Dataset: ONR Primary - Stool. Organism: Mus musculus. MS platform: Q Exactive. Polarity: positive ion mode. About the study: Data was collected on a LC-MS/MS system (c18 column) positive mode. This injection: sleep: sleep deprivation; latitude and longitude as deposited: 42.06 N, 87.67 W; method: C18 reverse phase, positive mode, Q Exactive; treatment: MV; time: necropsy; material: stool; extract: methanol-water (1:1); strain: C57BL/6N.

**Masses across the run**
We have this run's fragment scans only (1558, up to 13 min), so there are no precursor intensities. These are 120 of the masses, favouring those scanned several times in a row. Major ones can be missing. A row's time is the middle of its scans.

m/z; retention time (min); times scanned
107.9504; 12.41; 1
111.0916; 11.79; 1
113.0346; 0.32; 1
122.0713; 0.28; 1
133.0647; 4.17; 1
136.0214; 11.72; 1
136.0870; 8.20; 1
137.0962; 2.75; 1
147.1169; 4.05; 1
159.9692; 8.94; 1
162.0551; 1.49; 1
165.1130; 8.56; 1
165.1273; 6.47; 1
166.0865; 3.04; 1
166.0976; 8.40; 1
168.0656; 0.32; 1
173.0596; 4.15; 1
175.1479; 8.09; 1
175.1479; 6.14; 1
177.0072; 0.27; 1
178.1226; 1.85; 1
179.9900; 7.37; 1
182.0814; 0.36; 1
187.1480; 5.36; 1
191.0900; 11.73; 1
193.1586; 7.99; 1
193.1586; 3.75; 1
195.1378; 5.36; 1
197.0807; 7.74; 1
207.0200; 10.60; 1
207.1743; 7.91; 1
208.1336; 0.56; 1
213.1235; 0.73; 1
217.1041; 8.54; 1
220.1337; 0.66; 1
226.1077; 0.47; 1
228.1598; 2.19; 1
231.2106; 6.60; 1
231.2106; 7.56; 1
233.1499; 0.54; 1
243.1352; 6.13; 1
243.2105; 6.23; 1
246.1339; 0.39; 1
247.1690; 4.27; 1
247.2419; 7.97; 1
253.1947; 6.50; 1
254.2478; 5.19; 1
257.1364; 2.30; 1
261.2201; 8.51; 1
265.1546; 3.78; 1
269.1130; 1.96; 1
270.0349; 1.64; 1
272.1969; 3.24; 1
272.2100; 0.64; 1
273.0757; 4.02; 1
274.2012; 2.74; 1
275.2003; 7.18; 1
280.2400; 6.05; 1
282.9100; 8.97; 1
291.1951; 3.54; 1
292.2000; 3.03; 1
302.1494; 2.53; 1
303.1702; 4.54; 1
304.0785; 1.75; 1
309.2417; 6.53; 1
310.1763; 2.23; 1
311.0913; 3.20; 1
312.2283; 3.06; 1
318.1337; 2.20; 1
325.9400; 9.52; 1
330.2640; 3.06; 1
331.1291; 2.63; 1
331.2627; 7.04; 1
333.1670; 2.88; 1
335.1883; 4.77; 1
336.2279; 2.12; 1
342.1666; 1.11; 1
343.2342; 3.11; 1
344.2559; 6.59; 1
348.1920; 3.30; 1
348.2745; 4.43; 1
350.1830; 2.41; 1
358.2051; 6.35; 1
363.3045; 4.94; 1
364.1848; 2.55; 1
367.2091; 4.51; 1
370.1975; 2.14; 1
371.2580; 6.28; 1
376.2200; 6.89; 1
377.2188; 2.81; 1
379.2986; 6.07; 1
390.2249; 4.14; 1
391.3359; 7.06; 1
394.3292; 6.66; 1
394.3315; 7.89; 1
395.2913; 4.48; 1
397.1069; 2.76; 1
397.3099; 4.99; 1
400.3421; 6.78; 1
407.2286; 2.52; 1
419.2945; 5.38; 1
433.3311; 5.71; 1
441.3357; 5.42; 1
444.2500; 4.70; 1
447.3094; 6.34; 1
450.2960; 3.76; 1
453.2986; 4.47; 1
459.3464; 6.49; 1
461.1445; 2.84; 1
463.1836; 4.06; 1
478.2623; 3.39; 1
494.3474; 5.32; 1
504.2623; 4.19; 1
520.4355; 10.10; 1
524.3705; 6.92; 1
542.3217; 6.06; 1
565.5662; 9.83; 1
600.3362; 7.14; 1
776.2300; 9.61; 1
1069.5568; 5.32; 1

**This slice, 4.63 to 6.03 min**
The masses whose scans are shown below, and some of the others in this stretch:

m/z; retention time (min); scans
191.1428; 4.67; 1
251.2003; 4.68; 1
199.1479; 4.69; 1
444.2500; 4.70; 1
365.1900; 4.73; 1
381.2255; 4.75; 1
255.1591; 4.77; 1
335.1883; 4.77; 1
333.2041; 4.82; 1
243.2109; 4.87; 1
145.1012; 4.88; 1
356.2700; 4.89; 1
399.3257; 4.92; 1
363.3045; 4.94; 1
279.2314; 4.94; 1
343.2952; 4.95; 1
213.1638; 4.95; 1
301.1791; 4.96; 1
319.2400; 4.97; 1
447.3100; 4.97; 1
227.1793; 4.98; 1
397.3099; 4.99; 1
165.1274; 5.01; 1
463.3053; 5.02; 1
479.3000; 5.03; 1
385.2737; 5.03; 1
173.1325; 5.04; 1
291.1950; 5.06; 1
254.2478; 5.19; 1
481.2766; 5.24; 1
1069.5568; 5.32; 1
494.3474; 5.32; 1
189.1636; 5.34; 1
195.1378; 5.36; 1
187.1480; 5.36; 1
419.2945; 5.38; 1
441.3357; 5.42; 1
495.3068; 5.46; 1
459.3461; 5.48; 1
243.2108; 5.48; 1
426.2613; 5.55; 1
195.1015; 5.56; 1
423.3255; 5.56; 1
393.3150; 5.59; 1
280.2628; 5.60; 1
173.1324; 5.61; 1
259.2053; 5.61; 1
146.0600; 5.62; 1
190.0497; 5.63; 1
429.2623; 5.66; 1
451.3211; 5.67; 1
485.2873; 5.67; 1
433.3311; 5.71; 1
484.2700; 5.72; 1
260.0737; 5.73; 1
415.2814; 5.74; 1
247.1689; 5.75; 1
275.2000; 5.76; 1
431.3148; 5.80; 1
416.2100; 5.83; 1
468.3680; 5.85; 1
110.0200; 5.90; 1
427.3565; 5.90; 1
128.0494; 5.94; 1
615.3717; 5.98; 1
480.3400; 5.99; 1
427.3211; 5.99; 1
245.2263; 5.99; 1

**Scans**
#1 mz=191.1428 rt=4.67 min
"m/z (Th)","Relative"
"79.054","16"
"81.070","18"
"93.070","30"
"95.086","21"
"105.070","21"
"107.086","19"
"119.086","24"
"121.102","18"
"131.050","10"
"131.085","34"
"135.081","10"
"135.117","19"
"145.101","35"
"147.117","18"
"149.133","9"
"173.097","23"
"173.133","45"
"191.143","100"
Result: The ion is C13H19O+. (p = 1.00).
Peak formulas, by exact mass: 79.054 C6H7+; 81.070 C6H9+; 93.070 C7H9+ (loss of C6H10O); 95.086 C7H11+ (loss of C6H8O); 105.070 C8H9+ (loss of C5H10O); 107.086 C8H11+ (loss of C5H8O); 119.086 C9H11+ (loss of C4H8O); 121.102 C9H13+ (loss of C4H6O); 131.085 C10H11+ (loss of C3H8O); 135.081 C9H11O+ (loss of C4H8); 135.117 C10H15+ (loss of C3H4O); 145.101 C11H13+ (loss of C2H6O); 147.117 C11H15+ (loss of C2H4O); 149.133 C11H17+ (loss of C2H2O); 173.133 C13H17+ (loss of H2O); 191.143 precursor

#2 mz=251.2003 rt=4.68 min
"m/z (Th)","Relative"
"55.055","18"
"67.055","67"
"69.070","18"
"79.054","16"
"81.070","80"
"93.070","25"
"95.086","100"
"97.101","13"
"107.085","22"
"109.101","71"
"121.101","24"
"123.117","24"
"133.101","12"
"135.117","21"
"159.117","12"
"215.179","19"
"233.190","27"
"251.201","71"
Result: The ion is C16H27O2+. (p = 1.00). Class: Fatty Acyls.
Peak formulas, by exact mass: 55.055 C4H7+; 67.055 C5H7+; 69.070 C5H9+; 79.054 C6H7+; 81.070 C6H9+; 93.070 C7H9+; 95.086 C7H11+; 97.101 C7H13+; 107.085 C8H11+; 109.101 C8H13+; 121.101 C9H13+; 123.117 C9H15+; 133.101 C10H13+; 135.117 C10H15+; 215.179 C16H23+ (loss of 2 H2O); 233.190 C16H25O+ (loss of H2O); 251.201 precursor

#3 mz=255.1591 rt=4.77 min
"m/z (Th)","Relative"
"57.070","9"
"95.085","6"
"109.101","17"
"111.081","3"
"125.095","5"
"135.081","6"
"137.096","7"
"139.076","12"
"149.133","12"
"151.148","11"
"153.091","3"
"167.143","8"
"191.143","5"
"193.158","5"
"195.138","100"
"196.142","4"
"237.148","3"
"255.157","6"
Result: The ion is C14H23O4+. (p = 0.99).
Peak formulas, by exact mass: 57.070 C4H9+; 95.085 C7H11+; 109.101 C8H13+; 125.095 C8H13O+; 135.081 C9H11O+; 137.096 C9H13O+; 139.076 C8H11O2+; 149.133 C11H17+; 151.148 C11H19+; 167.143 C11H19O+ (loss of C3H4O3); 191.143 C13H19O+ (loss of CH2O2 + H2O); 193.158 C13H21O+ (loss of CH2O3); 195.138 C12H19O2+ (loss of C2H4O2); 255.157 precursor

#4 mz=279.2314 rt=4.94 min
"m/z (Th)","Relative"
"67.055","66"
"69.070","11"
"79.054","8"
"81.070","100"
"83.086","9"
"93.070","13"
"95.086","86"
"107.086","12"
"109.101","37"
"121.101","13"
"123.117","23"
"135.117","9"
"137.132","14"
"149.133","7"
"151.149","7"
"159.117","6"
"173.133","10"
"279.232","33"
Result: The ion is C18H31O2+. (p = 1.00).
Peak formulas, by exact mass: 67.055 C5H7+; 69.070 C5H9+; 79.054 C6H7+; 81.070 C6H9+; 83.086 C6H11+; 93.070 C7H9+; 95.086 C7H11+; 107.086 C8H11+; 109.101 C8H13+; 121.101 C9H13+; 123.117 C9H15+; 135.117 C10H15+; 137.132 C10H17+; 149.133 C11H17+; 151.149 C11H19+; 279.232 precursor

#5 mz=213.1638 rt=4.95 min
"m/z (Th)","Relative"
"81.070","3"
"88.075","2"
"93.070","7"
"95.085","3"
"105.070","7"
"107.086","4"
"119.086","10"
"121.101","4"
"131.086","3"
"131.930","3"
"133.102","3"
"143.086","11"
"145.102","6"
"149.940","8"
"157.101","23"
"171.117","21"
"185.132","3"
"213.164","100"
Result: The ion is C16H21+. (p = 1.00).
Peak formulas, by exact mass: 81.070 C6H9+; 93.070 C7H9+; 95.085 C7H11+; 105.070 C8H9+; 107.086 C8H11+; 119.086 C9H11+ (loss of C7H10); 121.101 C9H13+ (loss of C7H8); 131.086 C10H11+ (loss of C6H10); 133.102 C10H13+ (loss of C6H8); 143.086 C11H11+ (loss of C5H10); 145.102 C11H13+ (loss of C5H8); 157.101 C12H13+ (loss of C4H8); 171.117 C13H15+ (loss of C3H6); 185.132 C14H17+ (loss of C2H4); 213.164 precursor

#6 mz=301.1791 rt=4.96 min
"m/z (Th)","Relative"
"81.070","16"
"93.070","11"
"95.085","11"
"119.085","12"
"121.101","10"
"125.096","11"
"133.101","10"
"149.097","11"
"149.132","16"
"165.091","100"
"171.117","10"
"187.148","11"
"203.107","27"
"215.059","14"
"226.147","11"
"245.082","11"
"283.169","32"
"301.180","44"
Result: The ion is C19H25O3+. (p = 0.96).
Peak formulas, by exact mass: 81.070 C6H9+; 93.070 C7H9+; 95.085 C7H11+; 119.085 C9H11+; 121.101 C9H13+; 125.096 C8H13O+; 133.101 C10H13+; 149.097 C10H13O+; 149.132 C11H17+; 165.091 C10H13O2+; 171.117 C13H15+; 187.148 C14H19+; 203.107 C13H15O2+ (loss of C6H10O); 283.169 C19H23O2+ (loss of H2O); 301.180 precursor

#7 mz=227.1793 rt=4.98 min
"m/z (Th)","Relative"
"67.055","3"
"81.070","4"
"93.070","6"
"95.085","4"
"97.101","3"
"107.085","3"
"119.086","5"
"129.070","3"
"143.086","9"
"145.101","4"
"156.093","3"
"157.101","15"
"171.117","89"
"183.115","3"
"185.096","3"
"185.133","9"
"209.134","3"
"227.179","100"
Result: The ion is C17H23+. (p = 0.98).
Chance of each structure for C17H24O [M+H-H2O]+: Cc1ccc2c(c1)CCC(C)(O)CCC1(C)CC21: 0.09; 1,1,4a,6-tetramethyl-3,4,9,9a-tetrahydro-2H-fluoren-9-ol, Cc1ccc2c(c1)C1(C)CCCC(C)(C)C1C2O: 0.06; CC1(C)CCC(C)(C)c2cc3c(cc21)CCC3O: 0.05; something else: 0.80
Peak formulas, by exact mass: 81.070 C6H9+; 93.070 C7H9+; 95.085 C7H11+; 119.086 C9H11+; 143.086 C11H11+ (loss of C6H12); 145.101 C11H13+ (loss of C6H10); 157.101 C12H13+ (loss of C5H10); 171.117 C13H15+ (loss of C4H8); 185.133 C14H17+ (loss of C3H6); 227.179 precursor

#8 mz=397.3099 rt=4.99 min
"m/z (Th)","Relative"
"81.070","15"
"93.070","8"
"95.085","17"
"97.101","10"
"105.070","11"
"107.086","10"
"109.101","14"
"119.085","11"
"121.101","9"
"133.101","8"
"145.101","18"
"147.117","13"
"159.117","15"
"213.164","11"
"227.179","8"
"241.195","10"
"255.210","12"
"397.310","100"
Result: The ion is C27H41O2+. (p = 1.00). Class: Steroids and steroid derivatives.
Peak formulas, by exact mass: 81.070 C6H9+; 93.070 C7H9+; 95.085 C7H11+; 97.101 C7H13+; 105.070 C8H9+; 107.086 C8H11+; 109.101 C8H13+; 119.085 C9H11+; 121.101 C9H13+; 133.101 C10H13+; 145.101 C11H13+; 147.117 C11H15+; 159.117 C12H15+; 213.164 C16H21+; 227.179 C17H23+; 241.195 C18H25+; 397.310 precursor

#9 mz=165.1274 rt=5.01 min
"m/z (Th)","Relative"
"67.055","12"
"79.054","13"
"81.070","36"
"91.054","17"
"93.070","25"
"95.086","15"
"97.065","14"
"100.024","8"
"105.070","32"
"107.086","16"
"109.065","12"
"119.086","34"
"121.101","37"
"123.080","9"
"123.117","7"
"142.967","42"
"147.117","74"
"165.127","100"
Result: The ion is C11H17O+. Possibly formed in the source. (p = 1.00).
Peak formulas, by exact mass: 67.055 C5H7+ (loss of C6H10O); 79.054 C6H7+ (loss of C5H10O); 81.070 C6H9+ (loss of C5H8O); 91.054 C7H7+ (loss of C4H10O); 93.070 C7H9+ (loss of C4H8O); 95.086 C7H11+ (loss of C4H6O); 97.065 C6H9O+ (loss of C5H8); 105.070 C8H9+ (loss of C3H8O); 107.086 C8H11+ (loss of C3H6O); 109.065 C7H9O+ (loss of C4H8); 119.086 C9H11+ (loss of C2H6O); 121.101 C9H13+ (loss of C2H4O); 123.080 C8H11O+ (loss of C3H6); 123.117 C9H15+ (loss of C2H2O); 147.117 C11H15+ (loss of H2O); 165.127 precursor

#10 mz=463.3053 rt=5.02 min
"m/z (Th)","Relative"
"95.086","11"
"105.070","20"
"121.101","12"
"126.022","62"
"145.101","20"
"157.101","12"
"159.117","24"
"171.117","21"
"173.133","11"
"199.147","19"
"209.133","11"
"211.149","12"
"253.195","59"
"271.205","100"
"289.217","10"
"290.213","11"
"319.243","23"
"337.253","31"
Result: Likely formula C27H42O6 ([M+H]+, ion C27H43O6+). (p = 0.95).
Peak formulas, by exact mass: 95.086 C7H11+; 105.070 C8H9+; 121.101 C9H13+; 145.101 C11H13+; 157.101 C12H13+; 159.117 C12H15+; 171.117 C13H15+; 173.133 C13H17+; 209.133 C16H17+; 211.149 C16H19+; 253.195 C19H25+; 271.205 C19H27O+; 289.217 C19H29O2+; 319.243 C24H31+; 337.253 C24H33O+

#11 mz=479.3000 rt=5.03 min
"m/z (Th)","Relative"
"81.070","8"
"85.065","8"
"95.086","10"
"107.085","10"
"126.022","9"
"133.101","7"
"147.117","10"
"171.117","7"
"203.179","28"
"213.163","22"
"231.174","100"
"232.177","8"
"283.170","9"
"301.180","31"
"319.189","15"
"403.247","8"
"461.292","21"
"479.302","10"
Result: Tentative composition C27H43O7+. (p = 0.83).
Peak formulas, by exact mass: 81.070 C6H9+; 85.065 C5H9O+; 95.086 C7H11+; 107.085 C8H11+; 133.101 C10H13+; 147.117 C11H15+; 171.117 C13H15+; 203.179 C15H23+; 213.163 C16H21+; 231.174 C16H23O+; 301.180 C19H25O3+; 319.189 C19H27O4+; 403.247 C24H35O5+ (loss of C3H8O2); 461.292 C27H41O6+ (loss of H2O); 479.302 precursor

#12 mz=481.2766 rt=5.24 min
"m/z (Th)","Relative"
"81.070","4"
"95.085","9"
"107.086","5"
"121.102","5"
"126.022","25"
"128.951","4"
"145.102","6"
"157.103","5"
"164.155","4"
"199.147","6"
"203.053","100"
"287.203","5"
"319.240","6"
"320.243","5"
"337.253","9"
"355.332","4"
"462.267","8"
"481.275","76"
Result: Likely formula C24H42O8 ([M+Na]+, ion C24H42NaO8+). (p = 0.83).
Peak formulas, by exact mass: 81.070 C6H9+; 95.085 C7H11+; 107.086 C8H11+; 121.102 C9H13+; 145.102 C11H13+; 199.147 C15H19+; 203.053 C6H12NaO6+; 481.275 precursor

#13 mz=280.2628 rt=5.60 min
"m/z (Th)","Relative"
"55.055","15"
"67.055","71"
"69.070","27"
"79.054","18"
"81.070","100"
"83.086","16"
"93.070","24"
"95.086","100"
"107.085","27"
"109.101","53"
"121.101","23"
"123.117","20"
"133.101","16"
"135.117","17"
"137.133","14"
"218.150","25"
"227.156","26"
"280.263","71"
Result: Tentative composition C18H34NO+. (p = 0.74).
Peak formulas, by exact mass: 55.055 C4H7+; 67.055 C5H7+; 69.070 C5H9+; 79.054 C6H7+; 81.070 C6H9+; 83.086 C6H11+; 93.070 C7H9+; 95.086 C7H11+; 107.085 C8H11+; 109.101 C8H13+; 121.101 C9H13+; 123.117 C9H15+; 133.101 C10H13+; 135.117 C10H15+; 137.133 C10H17+; 280.263 precursor

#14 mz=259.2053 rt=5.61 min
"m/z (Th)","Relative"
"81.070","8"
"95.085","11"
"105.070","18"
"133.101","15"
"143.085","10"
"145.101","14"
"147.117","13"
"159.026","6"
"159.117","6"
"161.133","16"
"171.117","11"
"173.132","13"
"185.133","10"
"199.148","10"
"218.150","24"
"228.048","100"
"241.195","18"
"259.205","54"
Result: The ion is C18H27O+. (p = 1.00).
Peak formulas, by exact mass: 81.070 C6H9+; 95.085 C7H11+; 105.070 C8H9+; 133.101 C10H13+; 143.085 C11H11+; 145.101 C11H13+; 147.117 C11H15+; 159.117 C12H15+; 161.133 C12H17+ (loss of C6H10O); 171.117 C13H15+ (loss of C5H12O); 173.132 C13H17+ (loss of C5H10O); 185.133 C14H17+ (loss of C4H10O); 199.148 C15H19+ (loss of C3H8O); 241.195 C18H25+ (loss of H2O); 259.205 precursor

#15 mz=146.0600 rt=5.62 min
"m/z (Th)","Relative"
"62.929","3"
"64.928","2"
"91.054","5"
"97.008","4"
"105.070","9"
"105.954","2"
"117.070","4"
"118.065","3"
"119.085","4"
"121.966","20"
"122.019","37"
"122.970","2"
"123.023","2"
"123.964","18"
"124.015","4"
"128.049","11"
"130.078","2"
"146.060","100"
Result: The ion is C9H8NO+.

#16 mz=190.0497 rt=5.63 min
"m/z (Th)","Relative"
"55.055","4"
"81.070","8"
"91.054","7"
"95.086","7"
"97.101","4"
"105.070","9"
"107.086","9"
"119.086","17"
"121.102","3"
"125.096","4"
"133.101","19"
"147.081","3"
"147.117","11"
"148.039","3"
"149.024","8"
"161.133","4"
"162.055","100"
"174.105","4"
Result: Tentatively Kynurenic acid, O=C(O)c1cc(=O)c2ccccc2[nH]1 (C10H7NO3, [M+H]+). (p = 0.55).
Chance of each structure for C10H7NO3 [M+H]+: Kynurenic acid, O=C(O)c1cc(=O)c2ccccc2[nH]1: 0.55; something else: 0.45
Peak formulas, by exact mass: 91.054 C7H7+ (loss of C3HNO3); 149.024 C8H5O3+ (loss of C2H3N); 162.055 C9H8NO2+ (loss of CO)

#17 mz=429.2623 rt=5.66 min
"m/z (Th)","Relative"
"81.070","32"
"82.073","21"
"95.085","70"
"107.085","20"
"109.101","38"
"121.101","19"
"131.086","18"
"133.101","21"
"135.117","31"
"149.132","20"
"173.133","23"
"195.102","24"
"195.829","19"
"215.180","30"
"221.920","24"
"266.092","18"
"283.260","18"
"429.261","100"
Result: Tentative composition C26H37O5+. (p = 0.56).
Peak formulas, by exact mass: 81.070 C6H9+; 95.085 C7H11+; 107.085 C8H11+; 109.101 C8H13+; 121.101 C9H13+; 131.086 C10H11+; 133.101 C10H13+; 135.117 C10H15+; 149.132 C11H17+; 173.133 C13H17+; 195.102 C11H15O3+; 215.180 C16H23+; 429.261 precursor

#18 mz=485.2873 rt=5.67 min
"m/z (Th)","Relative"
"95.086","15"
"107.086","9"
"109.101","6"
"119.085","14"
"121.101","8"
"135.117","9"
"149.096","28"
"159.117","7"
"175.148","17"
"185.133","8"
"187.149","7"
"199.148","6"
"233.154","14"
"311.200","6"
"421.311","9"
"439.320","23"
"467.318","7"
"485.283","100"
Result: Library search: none. No formula scored well. Small ions: 159.117 C12H15+, 149.096 C10H13O+, 135.117 C10H15+, 121.101 C9H13+, 119.085 C9H11+, 109.101 C8H13+, 107.086 C8H11+, 95.086 C7H11+.

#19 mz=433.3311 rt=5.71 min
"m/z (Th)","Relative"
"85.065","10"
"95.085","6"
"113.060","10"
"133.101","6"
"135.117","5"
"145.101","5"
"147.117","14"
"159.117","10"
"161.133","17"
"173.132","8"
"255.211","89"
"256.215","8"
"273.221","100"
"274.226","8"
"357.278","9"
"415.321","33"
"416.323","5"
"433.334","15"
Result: Tentatively Barbourgenin, CC1C2C(CC3C4CCC5CC(O)CCC5(C)C4CCC32C)OC12CCC(CO)CO2 or a related isomer (C27H44O4, [M+H]+). (p = 0.50).
Peak formulas, by exact mass: 85.065 C5H9O+; 95.085 C7H11+; 113.060 C6H9O2+; 133.101 C10H13+; 135.117 C10H15+; 145.101 C11H13+; 147.117 C11H15+; 159.117 C12H15+; 161.133 C12H17+; 173.132 C13H17+; 255.211 C19H27+; 273.221 C19H29O+; 357.278 C24H37O2+ (loss of C3H8O2); 415.321 C27H43O3+ (loss of H2O); 433.334 precursor

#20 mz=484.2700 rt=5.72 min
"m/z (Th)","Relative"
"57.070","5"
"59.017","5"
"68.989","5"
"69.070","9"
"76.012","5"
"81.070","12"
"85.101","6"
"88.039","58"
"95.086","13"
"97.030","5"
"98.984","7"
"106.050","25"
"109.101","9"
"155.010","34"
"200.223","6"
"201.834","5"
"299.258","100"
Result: A weak lead: LPS 15:0, C21H42NO9P, [M+H]+. (p = 0.63).
Peak formulas, by exact mass: 57.070 C4H9+; 69.070 C5H9+; 81.070 C6H9+; 85.101 C6H13+; 88.039 C3H6NO2+; 95.086 C7H11+; 98.984 H4O4P+; 106.050 C3H8NO3+; 109.101 C8H13+; 155.010 C3H8O5P+; 299.258 C18H35O3+

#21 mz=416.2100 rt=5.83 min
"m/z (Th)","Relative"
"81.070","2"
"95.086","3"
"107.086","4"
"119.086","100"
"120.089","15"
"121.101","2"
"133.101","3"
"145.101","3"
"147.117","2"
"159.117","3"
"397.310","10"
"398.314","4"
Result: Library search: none. Tentative formulas, best first: C23H31ClN3O2+, score 0.43; C20H34NO6S+, score 0.12. Small ions: 119.086 C9H11+.

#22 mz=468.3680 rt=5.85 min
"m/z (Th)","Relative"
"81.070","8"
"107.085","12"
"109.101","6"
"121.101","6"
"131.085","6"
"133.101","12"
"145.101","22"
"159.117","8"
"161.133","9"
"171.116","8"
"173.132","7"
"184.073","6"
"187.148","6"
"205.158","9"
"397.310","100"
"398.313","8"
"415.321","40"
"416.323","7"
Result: C27H46O5, [M+NH4]+: trihydroxycholestanoic acid or an isomer (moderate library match). C(CC(C)C(=O)O)CC(C)C1CCC2C3C(O)CC4CC(O)CCC4(C)C3CC(O)C12C.
Peak formulas, by exact mass: 81.070 C6H9+; 107.085 C8H11+; 109.101 C8H13+; 121.101 C9H13+; 131.085 C10H11+; 133.101 C10H13+; 145.101 C11H13+; 159.117 C12H15+; 161.133 C12H17+; 171.116 C13H15+; 173.132 C13H17+; 187.148 C14H19+; 397.310 C27H41O2+; 415.321 C27H43O3+ (loss of 2 H2O + NH3)

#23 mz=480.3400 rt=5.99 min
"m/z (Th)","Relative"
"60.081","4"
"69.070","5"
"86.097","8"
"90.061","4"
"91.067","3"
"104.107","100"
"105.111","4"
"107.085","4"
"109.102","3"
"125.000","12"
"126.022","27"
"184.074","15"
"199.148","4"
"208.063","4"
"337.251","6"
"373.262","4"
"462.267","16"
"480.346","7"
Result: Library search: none. No formula scored well. Small ions: 104.107 C5H14NO+, 86.097 C5H12N+.

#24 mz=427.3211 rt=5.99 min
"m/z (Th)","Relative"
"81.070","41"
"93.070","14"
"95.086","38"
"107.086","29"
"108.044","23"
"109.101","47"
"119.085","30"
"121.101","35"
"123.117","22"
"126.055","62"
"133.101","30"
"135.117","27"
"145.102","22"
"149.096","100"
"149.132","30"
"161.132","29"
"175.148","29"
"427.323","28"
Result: Tentative composition C28H43O3+. A better scan would help confirm this. (p = 0.88).
Peak formulas, by exact mass: 81.070 C6H9+; 93.070 C7H9+; 95.086 C7H11+; 107.086 C8H11+; 109.101 C8H13+; 119.085 C9H11+; 121.101 C9H13+; 123.117 C9H15+; 133.101 C10H13+; 135.117 C10H15+; 145.102 C11H13+; 149.096 C10H13O+; 149.132 C11H17+; 161.132 C12H17+; 175.148 C13H19+; 427.323 precursor

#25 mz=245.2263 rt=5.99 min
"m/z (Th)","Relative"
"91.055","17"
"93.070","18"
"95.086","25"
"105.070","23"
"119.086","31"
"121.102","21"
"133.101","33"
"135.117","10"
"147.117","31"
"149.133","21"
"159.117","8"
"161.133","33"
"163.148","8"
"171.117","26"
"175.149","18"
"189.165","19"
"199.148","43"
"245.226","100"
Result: The ion is C18H29+. (p = 1.00).
Chance of each structure for C18H30O [M+H-H2O]+: octadeca-7,9,12,15-tetraen-6-ol, CCC=CCC=CCC=CC=CC(O)CCCCC: 0.44; octadeca-3,6,10,12-tetraen-9-ol, CCC=CCC=CCC(O)C=CC=CCCCCC: 0.06; octadeca-4,6,9,12-tetraen-3-ol, CCCCCC=CCC=CCC=CC=CC(O)CC: 0.04; something else: 0.46
Peak formulas, by exact mass: 91.055 C7H7+; 93.070 C7H9+; 95.086 C7H11+; 105.070 C8H9+; 119.086 C9H11+; 121.102 C9H13+; 133.101 C10H13+; 135.117 C10H15+; 147.117 C11H15+ (loss of C7H14); 149.133 C11H17+ (loss of C7H12); 159.117 C12H15+ (loss of C6H14); 161.133 C12H17+ (loss of C6H12); 163.148 C12H19+ (loss of C6H10); 189.165 C14H21+ (loss of C4H8); 245.226 precursor

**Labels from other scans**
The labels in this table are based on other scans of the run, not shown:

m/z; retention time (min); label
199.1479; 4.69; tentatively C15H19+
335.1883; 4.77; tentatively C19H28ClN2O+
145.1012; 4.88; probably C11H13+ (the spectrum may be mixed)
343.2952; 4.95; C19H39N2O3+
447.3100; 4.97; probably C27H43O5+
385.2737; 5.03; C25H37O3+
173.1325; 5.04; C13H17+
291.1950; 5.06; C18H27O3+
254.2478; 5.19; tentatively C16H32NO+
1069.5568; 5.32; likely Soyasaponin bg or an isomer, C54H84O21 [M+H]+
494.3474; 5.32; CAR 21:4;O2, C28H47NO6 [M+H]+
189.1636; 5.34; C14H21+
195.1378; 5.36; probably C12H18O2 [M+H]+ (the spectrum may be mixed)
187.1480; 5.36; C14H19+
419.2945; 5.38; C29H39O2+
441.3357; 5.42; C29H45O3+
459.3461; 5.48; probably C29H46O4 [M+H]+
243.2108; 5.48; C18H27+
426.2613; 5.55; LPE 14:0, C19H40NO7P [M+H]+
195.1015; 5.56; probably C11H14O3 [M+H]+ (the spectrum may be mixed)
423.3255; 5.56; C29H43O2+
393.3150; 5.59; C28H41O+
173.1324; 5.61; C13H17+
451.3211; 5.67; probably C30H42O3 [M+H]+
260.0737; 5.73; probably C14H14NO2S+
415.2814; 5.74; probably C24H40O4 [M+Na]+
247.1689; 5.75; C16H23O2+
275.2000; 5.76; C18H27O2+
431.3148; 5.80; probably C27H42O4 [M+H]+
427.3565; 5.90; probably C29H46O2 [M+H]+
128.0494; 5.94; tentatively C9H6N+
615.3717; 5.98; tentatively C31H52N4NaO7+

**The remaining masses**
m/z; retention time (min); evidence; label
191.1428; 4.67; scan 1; C13H19O+
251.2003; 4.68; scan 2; C16H27O2+
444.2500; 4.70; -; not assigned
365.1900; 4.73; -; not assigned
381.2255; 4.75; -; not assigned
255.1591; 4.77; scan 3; C14H23O4+
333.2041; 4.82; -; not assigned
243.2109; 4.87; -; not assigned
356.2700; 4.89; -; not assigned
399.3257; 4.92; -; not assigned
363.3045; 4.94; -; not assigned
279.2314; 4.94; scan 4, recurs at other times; C18H31O2+ (perhaps background, or a peak's tail)
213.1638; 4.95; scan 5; C16H21+
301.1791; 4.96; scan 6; C19H25O3+
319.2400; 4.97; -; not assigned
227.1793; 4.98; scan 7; C17H23+
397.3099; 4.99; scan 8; C27H41O2+
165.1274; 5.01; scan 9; C11H17O+
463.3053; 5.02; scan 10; probably C27H42O6 [M+H]+
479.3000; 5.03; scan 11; tentatively C27H43O7+
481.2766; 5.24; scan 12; probably C24H42O8 [M+Na]+
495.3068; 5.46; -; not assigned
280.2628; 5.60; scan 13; tentatively C18H34NO+
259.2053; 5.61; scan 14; C18H27O+
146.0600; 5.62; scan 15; probably C9H8NO+
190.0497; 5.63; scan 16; tentatively Kynurenic acid, C10H7NO3 [M+H]+
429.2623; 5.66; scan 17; tentatively C26H37O5+
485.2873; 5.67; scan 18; not assigned
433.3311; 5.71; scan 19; tentatively Barbourgenin or an isomer, C27H44O4 [M+H]+
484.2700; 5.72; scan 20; tentatively LPS 15:0, C21H42NO9P [M+H]+
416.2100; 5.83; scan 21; not assigned
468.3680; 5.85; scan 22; tentatively trihydroxycholestanoic acid or an isomer, C27H46O5 [M+NH4]+
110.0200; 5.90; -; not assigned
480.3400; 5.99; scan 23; not assigned
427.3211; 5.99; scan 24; tentatively C28H43O3+
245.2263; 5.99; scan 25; C18H29+